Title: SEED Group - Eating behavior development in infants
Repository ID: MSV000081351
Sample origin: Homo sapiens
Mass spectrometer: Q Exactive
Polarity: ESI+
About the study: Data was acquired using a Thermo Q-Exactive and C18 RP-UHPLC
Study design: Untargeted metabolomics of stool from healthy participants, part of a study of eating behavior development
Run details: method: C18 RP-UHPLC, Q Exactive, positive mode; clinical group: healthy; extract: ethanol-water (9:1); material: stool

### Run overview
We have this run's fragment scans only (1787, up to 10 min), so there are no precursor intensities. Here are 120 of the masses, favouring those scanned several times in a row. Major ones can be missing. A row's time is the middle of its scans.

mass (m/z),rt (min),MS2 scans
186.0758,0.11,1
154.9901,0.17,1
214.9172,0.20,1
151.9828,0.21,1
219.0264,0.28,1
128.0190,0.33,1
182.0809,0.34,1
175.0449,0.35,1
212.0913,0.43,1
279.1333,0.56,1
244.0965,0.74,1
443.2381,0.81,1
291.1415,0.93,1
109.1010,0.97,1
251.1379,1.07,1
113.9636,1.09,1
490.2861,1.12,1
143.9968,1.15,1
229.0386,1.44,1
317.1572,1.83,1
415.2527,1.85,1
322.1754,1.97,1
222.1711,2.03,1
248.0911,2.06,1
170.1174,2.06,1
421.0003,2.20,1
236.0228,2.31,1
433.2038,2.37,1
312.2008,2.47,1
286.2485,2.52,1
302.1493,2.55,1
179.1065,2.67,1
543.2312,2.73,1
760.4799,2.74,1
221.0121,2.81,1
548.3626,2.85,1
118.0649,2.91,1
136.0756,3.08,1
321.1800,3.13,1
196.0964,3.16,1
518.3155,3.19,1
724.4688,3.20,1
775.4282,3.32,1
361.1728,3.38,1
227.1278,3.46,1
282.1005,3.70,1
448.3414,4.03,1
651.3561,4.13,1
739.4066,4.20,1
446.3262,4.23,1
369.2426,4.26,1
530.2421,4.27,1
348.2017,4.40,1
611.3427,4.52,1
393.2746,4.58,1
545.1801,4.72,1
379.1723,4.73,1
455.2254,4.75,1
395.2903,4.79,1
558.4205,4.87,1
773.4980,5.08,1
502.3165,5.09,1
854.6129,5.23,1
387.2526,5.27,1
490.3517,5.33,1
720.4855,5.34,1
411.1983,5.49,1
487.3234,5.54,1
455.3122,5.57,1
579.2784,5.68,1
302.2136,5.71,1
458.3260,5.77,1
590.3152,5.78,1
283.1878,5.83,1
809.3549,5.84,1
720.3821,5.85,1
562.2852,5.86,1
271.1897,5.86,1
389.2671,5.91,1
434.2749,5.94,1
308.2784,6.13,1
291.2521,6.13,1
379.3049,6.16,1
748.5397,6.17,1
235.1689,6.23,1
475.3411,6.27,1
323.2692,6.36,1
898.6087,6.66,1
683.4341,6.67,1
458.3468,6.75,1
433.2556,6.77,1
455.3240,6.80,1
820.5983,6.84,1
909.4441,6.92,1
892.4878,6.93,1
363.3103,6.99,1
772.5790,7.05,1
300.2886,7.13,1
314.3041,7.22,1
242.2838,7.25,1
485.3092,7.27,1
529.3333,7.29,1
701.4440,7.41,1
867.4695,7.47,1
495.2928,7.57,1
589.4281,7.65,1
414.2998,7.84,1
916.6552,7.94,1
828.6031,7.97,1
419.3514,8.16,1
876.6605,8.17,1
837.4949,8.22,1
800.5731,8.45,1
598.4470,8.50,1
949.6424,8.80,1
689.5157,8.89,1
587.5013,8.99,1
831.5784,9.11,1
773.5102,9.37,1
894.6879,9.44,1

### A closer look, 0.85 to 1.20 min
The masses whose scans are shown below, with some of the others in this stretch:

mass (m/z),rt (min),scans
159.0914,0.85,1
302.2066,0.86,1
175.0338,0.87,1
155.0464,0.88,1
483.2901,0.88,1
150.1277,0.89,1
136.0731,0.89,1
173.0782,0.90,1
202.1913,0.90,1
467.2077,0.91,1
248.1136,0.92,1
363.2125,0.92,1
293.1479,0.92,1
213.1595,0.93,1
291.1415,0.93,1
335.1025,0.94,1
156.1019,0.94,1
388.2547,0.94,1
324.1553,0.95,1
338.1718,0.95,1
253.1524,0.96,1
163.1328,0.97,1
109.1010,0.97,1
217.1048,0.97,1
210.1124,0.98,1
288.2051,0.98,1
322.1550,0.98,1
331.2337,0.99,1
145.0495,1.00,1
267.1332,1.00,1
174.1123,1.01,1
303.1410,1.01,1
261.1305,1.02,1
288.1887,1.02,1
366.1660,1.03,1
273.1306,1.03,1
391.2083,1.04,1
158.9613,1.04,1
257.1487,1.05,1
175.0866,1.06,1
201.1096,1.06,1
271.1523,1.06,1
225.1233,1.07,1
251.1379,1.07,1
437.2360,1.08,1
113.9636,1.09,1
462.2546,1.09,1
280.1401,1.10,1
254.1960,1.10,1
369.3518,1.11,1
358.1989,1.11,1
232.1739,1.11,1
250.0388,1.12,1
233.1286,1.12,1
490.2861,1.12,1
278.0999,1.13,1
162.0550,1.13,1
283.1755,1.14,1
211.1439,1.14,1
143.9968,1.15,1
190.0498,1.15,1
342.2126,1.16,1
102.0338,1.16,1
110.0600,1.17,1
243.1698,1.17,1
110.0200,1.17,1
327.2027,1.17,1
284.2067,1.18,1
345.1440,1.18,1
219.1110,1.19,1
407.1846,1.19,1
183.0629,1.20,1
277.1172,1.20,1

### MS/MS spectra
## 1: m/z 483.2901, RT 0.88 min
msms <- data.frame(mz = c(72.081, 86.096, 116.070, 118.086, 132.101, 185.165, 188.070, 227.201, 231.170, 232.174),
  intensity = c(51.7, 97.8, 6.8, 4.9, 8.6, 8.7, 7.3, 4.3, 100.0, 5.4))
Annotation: Fragments with one fitting formula: 116.070 C5H10NO2+, 86.096 C5H12N+, 72.081 C4H10N+. Possible markers: 86.096 (leucine or isoleucine immonium). Candidate ion formulas, none certain: C21H43N2O10+ 0.33.

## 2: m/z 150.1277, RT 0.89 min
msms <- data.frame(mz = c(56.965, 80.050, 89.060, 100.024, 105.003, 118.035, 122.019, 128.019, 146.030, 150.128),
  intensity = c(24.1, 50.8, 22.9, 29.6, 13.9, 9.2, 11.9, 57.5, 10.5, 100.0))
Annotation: Ion formula probably C10H16N+.

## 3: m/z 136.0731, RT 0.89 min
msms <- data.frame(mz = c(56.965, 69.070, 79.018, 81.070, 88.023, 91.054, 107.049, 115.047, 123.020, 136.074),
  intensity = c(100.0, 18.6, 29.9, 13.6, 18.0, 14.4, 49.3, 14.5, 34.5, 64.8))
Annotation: The ion is C6H11NNaO+. Another ion of the same compound would help confirm this. Some main peaks are unassigned, so the spectrum may be mixed.

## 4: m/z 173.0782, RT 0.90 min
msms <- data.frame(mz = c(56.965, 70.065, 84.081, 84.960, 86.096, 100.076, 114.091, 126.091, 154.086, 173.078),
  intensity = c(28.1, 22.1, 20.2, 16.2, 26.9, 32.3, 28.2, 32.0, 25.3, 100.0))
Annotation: Fragments with one fitting formula: 70.065 C4H8N+. Possible markers: 70.065 (proline immonium).

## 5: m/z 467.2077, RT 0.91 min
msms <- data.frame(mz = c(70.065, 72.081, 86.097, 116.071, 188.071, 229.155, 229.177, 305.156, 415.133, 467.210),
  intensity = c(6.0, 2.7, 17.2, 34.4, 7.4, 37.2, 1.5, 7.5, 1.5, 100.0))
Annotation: Precursor loses C6H10O5 to 305.156. Fragments with one fitting formula: 116.071 C5H10NO2+, 86.097 C5H12N+, 72.081 C4H10N+, 70.065 C4H8N+. Possible markers: 86.097 (leucine or isoleucine immonium), 70.065 (proline immonium).

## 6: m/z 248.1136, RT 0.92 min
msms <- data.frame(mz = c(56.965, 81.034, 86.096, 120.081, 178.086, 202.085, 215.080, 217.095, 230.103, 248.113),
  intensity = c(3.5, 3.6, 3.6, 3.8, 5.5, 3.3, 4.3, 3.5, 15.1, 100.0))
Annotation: Ion formula probably C11H14N5O2+. Confidence 0.66.
Peak assignments:
  248.113 C11H14N5O2+ precursor
  230.103 C11H12N5O+ (loss of H2O)
  217.095 C10H11N5O+•
  215.080 C10H9N5O+•
  202.085 C10H10N4O+•
  120.081 C8H10N+ (loss of C3H4N4O2)
  81.034 C5H5O+ (loss of C6H9N5O)
Possible structures for C11H15N5O3 [M+H-H2O]+ (probability):
  Galidesivir, N=c1[nH]cnc2c(C3NC(CO)C(O)C3O)c[nH]c12, p=10%
  not listed, p=90%

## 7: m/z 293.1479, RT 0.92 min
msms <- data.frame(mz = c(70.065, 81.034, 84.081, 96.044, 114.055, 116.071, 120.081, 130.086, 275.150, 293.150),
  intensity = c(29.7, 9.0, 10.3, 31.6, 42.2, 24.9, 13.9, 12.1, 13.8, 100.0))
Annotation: Fragments with one fitting formula: 120.081 C8H10N+, 116.071 C5H10NO2+, 114.055 C5H8NO2+, 84.081 C5H10N+, 81.034 C5H5O+, 70.065 C4H8N+. Possible markers: 120.081 (phenylalanine immonium), 84.081 (lysine or pipecolate immonium), 70.065 (proline immonium). Candidate ion formulas, none certain: C15H21N2O4+ 0.45.

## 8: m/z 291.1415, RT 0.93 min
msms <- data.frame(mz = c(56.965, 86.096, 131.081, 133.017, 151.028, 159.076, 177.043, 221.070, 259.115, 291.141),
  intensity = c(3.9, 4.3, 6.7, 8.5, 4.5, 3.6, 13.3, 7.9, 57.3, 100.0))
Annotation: Ion formula probably C12H20N4NaO3+. Another ion of the same compound would help confirm this.

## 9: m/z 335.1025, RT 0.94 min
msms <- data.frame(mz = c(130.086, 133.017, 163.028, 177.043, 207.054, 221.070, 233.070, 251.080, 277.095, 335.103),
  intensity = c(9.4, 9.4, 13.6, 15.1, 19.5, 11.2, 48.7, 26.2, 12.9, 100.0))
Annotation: Likely metal adduct ion. Confidence 0.61.

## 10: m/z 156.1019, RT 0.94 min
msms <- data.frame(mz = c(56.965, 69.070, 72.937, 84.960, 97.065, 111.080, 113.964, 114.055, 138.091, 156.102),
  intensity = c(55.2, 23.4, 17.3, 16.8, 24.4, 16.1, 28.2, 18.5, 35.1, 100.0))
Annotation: The ion is C8H14NO2+. Confidence 0.97.
Peak assignments:
  156.102 C8H14NO2+ precursor
  138.091 C8H12NO+ (loss of H2O)
  114.055 C5H8NO2+ (loss of C3H6)
  111.080 C7H11O+ (loss of CH3NO)
  97.065 C6H9O+ (loss of C2H5NO)
  69.070 C5H9+ (loss of C3H5NO2)

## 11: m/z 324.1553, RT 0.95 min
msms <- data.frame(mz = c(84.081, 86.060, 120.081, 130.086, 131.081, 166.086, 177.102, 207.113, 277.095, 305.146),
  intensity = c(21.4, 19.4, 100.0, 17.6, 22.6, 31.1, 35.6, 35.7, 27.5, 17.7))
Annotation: Ion C15H22N3O5+, likely [M+H]+ of C15H21N3O5; structure open. Confidence 0.99.
Peak assignments:
  277.095 C14H15NO5+•
  207.113 C11H15N2O2+ (loss of C4H7NO3)
  177.102 C10H13N2O+ (loss of C5H9NO4)
  166.086 C9H12NO2+ (loss of C6H10N2O3)
  131.081 C5H11N2O2+ (loss of C10H11NO3)
  130.086 C6H12NO2+ (loss of C9H10N2O3)
  120.081 C8H10N+
  86.060 C4H8NO+
  84.081 C5H10N+
Possible structures for C15H21N3O5 [M+H]+ (probability):
  Ala-Ser-Phe, CC(N)C(=O)NC(CO)C(=O)NC(Cc1ccccc1)C(=O)O, p=9%
  Gly-Thr-Phe, CC(O)C(NC(=O)CN)C(=O)NC(Cc1ccccc1)C(=O)O, p=9%
  Ser-Ala-Phe, CC(NC(=O)C(N)CO)C(=O)NC(Cc1ccccc1)C(=O)O, p=8%
  not listed, p=74%

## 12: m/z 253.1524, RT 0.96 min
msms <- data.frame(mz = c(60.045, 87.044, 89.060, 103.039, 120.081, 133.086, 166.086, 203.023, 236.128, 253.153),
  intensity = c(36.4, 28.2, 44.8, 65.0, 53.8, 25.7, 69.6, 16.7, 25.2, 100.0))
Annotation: Ion C11H22N2NaO3+, likely [M+Na]+ of C11H22N2O3; structure open. Confidence 0.90.
Peak assignments:
  253.153 C11H22N2NaO3+ precursor
  166.086 C9H12NO2+
  120.081 C8H10N+
  103.039 C4H7O3+ (loss of C7H15N2Na)
  87.044 C4H7O2+ (loss of C7H15N2NaO)
  60.045 C2H6NO+ (loss of C9H16NNaO2)

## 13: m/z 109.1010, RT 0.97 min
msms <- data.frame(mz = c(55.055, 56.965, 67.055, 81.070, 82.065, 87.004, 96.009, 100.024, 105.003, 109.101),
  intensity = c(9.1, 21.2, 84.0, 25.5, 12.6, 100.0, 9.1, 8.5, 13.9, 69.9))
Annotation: The ion is C8H13+.

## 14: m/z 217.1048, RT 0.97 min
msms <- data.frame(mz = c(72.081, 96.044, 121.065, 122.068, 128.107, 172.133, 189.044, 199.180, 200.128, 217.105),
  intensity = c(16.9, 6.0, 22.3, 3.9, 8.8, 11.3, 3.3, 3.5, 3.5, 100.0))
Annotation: Ion formula probably C13H14NO2+. What was isolated is the M+1 isotope of that ion.

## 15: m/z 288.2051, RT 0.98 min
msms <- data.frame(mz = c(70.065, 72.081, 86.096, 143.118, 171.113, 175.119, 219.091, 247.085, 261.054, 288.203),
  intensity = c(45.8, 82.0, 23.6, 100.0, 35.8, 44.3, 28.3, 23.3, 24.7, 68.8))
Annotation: Ion C12H26N5O3+, likely [M+H]+ of C12H25N5O3; structure open. Confidence 0.71.
Peak assignments:
  288.203 C12H26N5O3+ precursor
  175.119 C6H15N4O2+ (loss of C6H11NO)
  171.113 C8H15N2O2+ (loss of C4H11N3O)
  143.118 C7H15N2O+ (loss of C5H11N3O2)
  86.096 C5H12N+
  72.081 C4H10N+
  70.065 C4H8N+

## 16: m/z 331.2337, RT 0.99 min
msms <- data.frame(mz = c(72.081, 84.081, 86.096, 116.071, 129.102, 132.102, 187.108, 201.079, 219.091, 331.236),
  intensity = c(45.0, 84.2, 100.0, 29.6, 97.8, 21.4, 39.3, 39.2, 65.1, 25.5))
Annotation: Fragments with one fitting formula: 132.102 C6H14NO2+, 129.102 C6H13N2O+, 116.071 C5H10NO2+, 86.096 C5H12N+, 84.081 C5H10N+, 72.081 C4H10N+. Possible markers: 86.096 (leucine or isoleucine immonium), 84.081 (lysine or pipecolate immonium). Candidate ion formulas, none certain: C15H31N4O4+ 0.22.

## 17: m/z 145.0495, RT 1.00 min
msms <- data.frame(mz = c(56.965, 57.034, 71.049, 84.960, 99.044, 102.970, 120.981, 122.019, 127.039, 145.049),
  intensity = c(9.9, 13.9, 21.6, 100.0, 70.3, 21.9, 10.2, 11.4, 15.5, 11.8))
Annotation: Ion formula probably C6H9O4+. Some main peaks are unassigned, so the spectrum may be mixed.

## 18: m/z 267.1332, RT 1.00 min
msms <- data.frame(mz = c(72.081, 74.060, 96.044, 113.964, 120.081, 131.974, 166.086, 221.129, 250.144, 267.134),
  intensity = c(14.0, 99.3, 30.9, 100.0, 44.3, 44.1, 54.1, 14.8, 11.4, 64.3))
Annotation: The ion is C13H19N2O4+. Confidence 0.92.
Peak assignments:
  267.134 C13H19N2O4+ precursor
  221.129 C12H17N2O2+ (loss of CH2O2)
  166.086 C9H12NO2+ (loss of C4H7NO2)
  120.081 C8H10N+ (loss of C5H9NO4)
  96.044 C5H6NO+ (loss of C8H13NO3)
  74.060 C3H8NO+ (loss of C10H11NO3)
  72.081 C4H10N+ (loss of C9H9NO4)

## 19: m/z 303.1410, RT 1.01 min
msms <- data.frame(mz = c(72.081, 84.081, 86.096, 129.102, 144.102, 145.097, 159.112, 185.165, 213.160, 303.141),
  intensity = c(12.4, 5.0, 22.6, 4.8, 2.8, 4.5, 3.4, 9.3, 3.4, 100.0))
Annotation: Fragments with one fitting formula: 145.097 C6H13N2O2+, 144.102 C7H14NO2+, 86.096 C5H12N+, 84.081 C5H10N+, 72.081 C4H10N+. Possible markers: 86.096 (leucine or isoleucine immonium), 84.081 (lysine or pipecolate immonium).

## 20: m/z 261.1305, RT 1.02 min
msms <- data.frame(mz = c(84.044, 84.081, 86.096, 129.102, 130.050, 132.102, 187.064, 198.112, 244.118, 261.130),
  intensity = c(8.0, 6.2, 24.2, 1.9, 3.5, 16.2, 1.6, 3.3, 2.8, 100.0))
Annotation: Fragments with one fitting formula: 132.102 C6H14NO2+, 86.096 C5H12N+, 84.081 C5H10N+, 84.044 C4H6NO+. Possible markers: 86.096 (leucine or isoleucine immonium), 84.081 (lysine or pipecolate immonium), 84.044 (glutamate or glutamine fragment).

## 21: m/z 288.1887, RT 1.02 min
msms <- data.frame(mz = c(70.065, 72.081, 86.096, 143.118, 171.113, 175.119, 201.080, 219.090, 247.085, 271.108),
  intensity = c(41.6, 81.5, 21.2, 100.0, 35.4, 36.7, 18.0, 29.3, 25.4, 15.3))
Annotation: Fragments with one fitting formula: 86.096 C5H12N+, 72.081 C4H10N+, 70.065 C4H8N+. Possible markers: 86.096 (leucine or isoleucine immonium), 70.065 (proline immonium).

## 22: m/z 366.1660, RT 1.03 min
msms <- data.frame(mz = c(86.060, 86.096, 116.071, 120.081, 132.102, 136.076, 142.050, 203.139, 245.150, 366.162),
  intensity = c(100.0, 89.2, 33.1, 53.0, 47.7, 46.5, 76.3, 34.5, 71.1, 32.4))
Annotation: Ion C17H24N3O6+, likely [M+H]+ of C17H23N3O6; structure open. A better scan would help confirm this. Confidence 0.85.
Peak assignments:
  366.162 C17H24N3O6+ precursor
  245.150 C11H21N2O4+ (loss of C6H3NO2)
  203.139 C9H19N2O3+ (loss of C8H5NO3)
  142.050 C6H8NO3+
  136.076 C8H10NO+
  132.102 C6H14NO2+
  120.081 C8H10N+
  116.071 C5H10NO2+
  86.096 C5H12N+
  86.060 C4H8NO+

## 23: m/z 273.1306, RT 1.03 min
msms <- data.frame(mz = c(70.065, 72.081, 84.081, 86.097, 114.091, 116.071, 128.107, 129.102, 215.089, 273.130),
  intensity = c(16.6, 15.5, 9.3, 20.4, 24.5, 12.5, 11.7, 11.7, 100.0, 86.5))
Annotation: Fragments with one fitting formula: 128.107 C7H14NO+, 116.071 C5H10NO2+, 114.091 C6H12NO+, 86.097 C5H12N+, 84.081 C5H10N+, 72.081 C4H10N+, 70.065 C4H8N+. Possible markers: 86.097 (leucine or isoleucine immonium), 70.065 (proline immonium).

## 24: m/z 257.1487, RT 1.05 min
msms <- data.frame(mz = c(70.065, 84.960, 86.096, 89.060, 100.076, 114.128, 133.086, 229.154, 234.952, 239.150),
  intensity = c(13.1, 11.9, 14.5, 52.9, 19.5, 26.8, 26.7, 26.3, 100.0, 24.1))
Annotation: Ion formula probably C12H21N2O4+. Another ion of the same compound would help confirm this. Confidence 0.52.
Peak assignments:
  229.154 C11H21N2O3+ (loss of CO)
  114.128 C7H16N+ (loss of C5H5NO4)
  100.076 C5H10NO+ (loss of C7H11NO3)
  89.060 C4H9O2+ (loss of C8H12N2O2)
  86.096 C5H12N+ (loss of C7H9NO4)
  70.065 C4H8N+ (loss of C8H13NO4)

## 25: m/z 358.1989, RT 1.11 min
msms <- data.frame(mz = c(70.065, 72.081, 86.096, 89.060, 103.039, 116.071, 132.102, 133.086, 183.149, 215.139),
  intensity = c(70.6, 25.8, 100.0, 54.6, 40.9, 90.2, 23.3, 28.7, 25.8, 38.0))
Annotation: Fragments with one fitting formula: 132.102 C6H14NO2+, 116.071 C5H10NO2+, 103.039 C4H7O3+, 89.060 C4H9O2+, 86.096 C5H12N+, 72.081 C4H10N+, 70.065 C4H8N+. Possible markers: 89.060 (polyethylene glycol unit), 86.096 (leucine or isoleucine immonium), 70.065 (proline immonium).

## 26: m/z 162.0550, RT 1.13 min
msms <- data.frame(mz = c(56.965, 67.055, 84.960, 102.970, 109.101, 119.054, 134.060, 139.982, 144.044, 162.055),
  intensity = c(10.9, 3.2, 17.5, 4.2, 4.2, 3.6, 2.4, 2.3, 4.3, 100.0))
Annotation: Ion formula probably C9H8NO2+.

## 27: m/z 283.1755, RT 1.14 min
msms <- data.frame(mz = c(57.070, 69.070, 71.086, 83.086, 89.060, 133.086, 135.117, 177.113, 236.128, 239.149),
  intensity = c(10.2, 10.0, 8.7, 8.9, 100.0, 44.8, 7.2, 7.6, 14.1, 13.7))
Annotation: Ion formula probably C12H27O7+. May be an in-source fragment. Confidence 0.84.
Peak assignments:
  239.149 C10H23O6+ (loss of C2H4O)
  135.117 C10H15+
  89.060 C4H9O2+ (loss of C8H18O5)
  83.086 C6H11+
  71.086 C5H11+
  69.070 C5H9+
  57.070 C4H9+

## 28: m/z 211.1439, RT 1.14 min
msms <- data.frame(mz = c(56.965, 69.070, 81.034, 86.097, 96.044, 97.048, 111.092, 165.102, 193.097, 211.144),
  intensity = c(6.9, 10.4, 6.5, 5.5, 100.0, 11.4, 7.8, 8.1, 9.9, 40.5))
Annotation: Ion C11H19N2O2+, likely [M+NH4]+ of C11H15NO2; structure open. Confidence 0.82.
Peak assignments:
  211.144 C11H19N2O2+ precursor
  165.102 C9H13N2O+ (loss of C2H6O)
  111.092 C6H11N2+ (loss of C5H8O2)
  96.044 C5H6NO+ (loss of C6H13NO)
  86.097 C5H12N+ (loss of C6H7NO2)
  81.034 C5H5O+ (loss of C6H14N2O)
  69.070 C5H9+ (loss of C6H10N2O2)

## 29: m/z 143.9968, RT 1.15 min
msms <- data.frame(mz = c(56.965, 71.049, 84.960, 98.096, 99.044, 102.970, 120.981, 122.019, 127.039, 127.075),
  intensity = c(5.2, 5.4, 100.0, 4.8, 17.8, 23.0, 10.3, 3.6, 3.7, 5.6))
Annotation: Not annotated.

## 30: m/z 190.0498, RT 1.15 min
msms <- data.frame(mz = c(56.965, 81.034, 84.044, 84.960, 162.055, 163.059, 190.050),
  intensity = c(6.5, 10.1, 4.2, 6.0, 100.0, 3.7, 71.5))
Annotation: Tentatively Kynurenic acid, O=C(O)c1cc(=O)c2ccccc2[nH]1 (C10H7NO3, [M+H]+). Confidence 0.69.
Peak assignments:
  190.050 C10H8NO3+ precursor
  162.055 C9H8NO2+ (loss of CO)
  81.034 C5H5O+ (loss of C5H3NO2)
Possible structures for C10H7NO3 [M+H]+ (probability):
  Kynurenic acid, O=C(O)c1cc(=O)c2ccccc2[nH]1, p=69%
  8-hydroxy-2-quinolinecarboxylic acid, O=C(O)c1ccc2cccc(O)c2n1, p=4%
  not listed, p=27%

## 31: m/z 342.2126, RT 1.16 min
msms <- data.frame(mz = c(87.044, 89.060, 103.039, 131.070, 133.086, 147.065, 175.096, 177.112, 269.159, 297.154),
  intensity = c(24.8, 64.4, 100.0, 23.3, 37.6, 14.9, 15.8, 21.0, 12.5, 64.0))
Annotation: [M+NH4]+ of C14H28O8; a weak lead is CCOC(=O)COCCOCCOCCOCCOCCO or something close to it. Confidence 0.51.
Peak assignments:
  297.154 C12H25O8+ (loss of C2H7N)
  269.159 C11H25O7+ (loss of C3H7NO)
  177.112 C8H17O4+ (loss of C6H15NO4)
  175.096 C8H15O4+
  147.065 C6H11O4+
  131.070 C6H11O3+
  103.039 C4H7O3+
  89.060 C4H9O2+
  87.044 C4H7O2+
Possible structures for C14H28O8 [M+NH4]+ (probability):
  CCOC(=O)COCCOCCOCCOCCOCCO, p=42%
  not listed, p=58%

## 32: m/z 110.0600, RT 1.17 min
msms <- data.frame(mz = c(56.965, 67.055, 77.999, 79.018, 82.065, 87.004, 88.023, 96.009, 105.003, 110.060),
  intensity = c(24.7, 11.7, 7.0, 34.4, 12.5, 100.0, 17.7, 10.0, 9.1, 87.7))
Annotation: Ion formula probably C6H8NO+. A better scan would help confirm this.

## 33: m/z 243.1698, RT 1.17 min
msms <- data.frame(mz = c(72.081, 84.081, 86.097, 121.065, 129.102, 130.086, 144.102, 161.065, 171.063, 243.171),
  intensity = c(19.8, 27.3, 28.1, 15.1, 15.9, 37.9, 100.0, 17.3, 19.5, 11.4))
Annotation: Ion C12H23N2O3+, likely [M+H]+ of C12H22N2O3; structure open. Confidence 0.83.
Peak assignments:
  243.171 C12H23N2O3+ precursor
  144.102 C7H14NO2+ (loss of C5H9NO)
  130.086 C6H12NO2+ (loss of C6H11NO)
  129.102 C6H13N2O+ (loss of C6H10O2)
  121.065 C8H9O+
  86.097 C5H12N+ (loss of C7H11NO3)
  84.081 C5H10N+ (loss of C7H13NO3)
  72.081 C4H10N+ (loss of C8H13NO3)

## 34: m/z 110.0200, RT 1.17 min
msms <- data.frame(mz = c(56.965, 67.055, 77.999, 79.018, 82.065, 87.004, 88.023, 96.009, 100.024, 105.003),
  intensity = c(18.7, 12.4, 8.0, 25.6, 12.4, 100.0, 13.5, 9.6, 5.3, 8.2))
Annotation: Likely inorganic or metal-containing ion. A better scan would help confirm this. Confidence 0.89.

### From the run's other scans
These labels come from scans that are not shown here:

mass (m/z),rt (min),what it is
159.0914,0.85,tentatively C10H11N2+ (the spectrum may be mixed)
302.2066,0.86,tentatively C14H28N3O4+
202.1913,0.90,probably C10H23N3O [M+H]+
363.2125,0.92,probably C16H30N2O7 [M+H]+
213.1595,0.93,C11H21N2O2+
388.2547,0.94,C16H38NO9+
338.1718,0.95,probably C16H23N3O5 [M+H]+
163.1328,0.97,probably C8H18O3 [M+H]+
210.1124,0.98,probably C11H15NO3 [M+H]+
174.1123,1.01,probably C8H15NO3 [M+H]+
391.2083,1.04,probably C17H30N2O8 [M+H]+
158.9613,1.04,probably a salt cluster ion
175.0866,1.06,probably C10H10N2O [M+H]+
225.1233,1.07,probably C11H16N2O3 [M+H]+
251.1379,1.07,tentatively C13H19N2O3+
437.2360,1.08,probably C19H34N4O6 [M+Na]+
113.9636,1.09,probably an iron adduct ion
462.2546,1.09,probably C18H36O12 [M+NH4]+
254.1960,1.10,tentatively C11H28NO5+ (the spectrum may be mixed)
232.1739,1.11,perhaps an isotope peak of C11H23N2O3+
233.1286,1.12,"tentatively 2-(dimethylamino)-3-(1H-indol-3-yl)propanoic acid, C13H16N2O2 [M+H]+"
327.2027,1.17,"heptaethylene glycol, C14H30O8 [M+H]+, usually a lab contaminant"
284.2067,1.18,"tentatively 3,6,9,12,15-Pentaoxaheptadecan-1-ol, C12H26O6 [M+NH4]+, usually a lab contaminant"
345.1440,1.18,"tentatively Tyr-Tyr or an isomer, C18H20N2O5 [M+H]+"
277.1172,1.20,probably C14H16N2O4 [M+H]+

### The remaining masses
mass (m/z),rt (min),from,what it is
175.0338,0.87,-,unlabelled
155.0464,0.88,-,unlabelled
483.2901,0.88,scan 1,unlabelled
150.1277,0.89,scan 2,tentatively C10H16N+
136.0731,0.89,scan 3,probably C6H11NNaO+ (the spectrum may be mixed)
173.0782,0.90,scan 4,unlabelled
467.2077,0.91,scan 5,unlabelled
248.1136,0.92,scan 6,tentatively C11H14N5O2+
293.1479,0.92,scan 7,unlabelled
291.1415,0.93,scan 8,tentatively C12H20N4NaO3+
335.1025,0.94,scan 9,probably a metal adduct ion
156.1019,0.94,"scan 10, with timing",probably [M+H-H2O]+ of the molecule that gives 174.1123 (C8H15NO3)
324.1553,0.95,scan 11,probably C15H21N3O5 [M+H]+
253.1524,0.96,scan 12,probably C11H22N2O3 [M+Na]+
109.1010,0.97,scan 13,probably C8H13+
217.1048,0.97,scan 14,perhaps an isotope peak of C13H14NO2+
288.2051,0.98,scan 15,probably C12H25N5O3 [M+H]+
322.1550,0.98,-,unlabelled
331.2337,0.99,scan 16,unlabelled
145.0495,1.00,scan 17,tentatively C6H9O4+ (the spectrum may be mixed)
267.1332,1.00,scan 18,C13H19N2O4+
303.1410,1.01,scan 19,unlabelled
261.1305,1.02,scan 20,unlabelled
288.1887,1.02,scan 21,unlabelled
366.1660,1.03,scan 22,probably C17H23N3O6 [M+H]+
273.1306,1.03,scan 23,unlabelled
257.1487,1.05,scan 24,tentatively C12H21N2O4+
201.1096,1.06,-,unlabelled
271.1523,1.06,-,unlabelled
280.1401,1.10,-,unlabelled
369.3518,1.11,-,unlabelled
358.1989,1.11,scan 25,unlabelled
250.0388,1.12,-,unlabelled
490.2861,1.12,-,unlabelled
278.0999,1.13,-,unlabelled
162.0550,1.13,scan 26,tentatively C9H8NO2+
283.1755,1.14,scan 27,tentatively C12H27O7+
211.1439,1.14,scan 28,probably C11H15NO2 [M+NH4]+
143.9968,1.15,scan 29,unlabelled
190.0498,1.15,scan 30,"tentatively Kynurenic acid, C10H7NO3 [M+H]+"
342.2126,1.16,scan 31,"tentatively CCOC(=O)COCCOCCOCCOCCOCCO or an isomer, C14H28O8 [M+NH4]+, usually a lab contaminant"
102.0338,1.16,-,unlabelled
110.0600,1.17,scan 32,tentatively C6H8NO+
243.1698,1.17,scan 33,probably C12H22N2O3 [M+H]+
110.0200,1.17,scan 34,probably an inorganic or metal-containing ion
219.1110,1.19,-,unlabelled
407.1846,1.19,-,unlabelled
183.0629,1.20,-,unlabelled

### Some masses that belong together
- At 1.01 min, 2 masses probably come from one molecule, C8H15NO3: 174.1123 [M+H]+ and 156.1019 [M+H-H2O]+.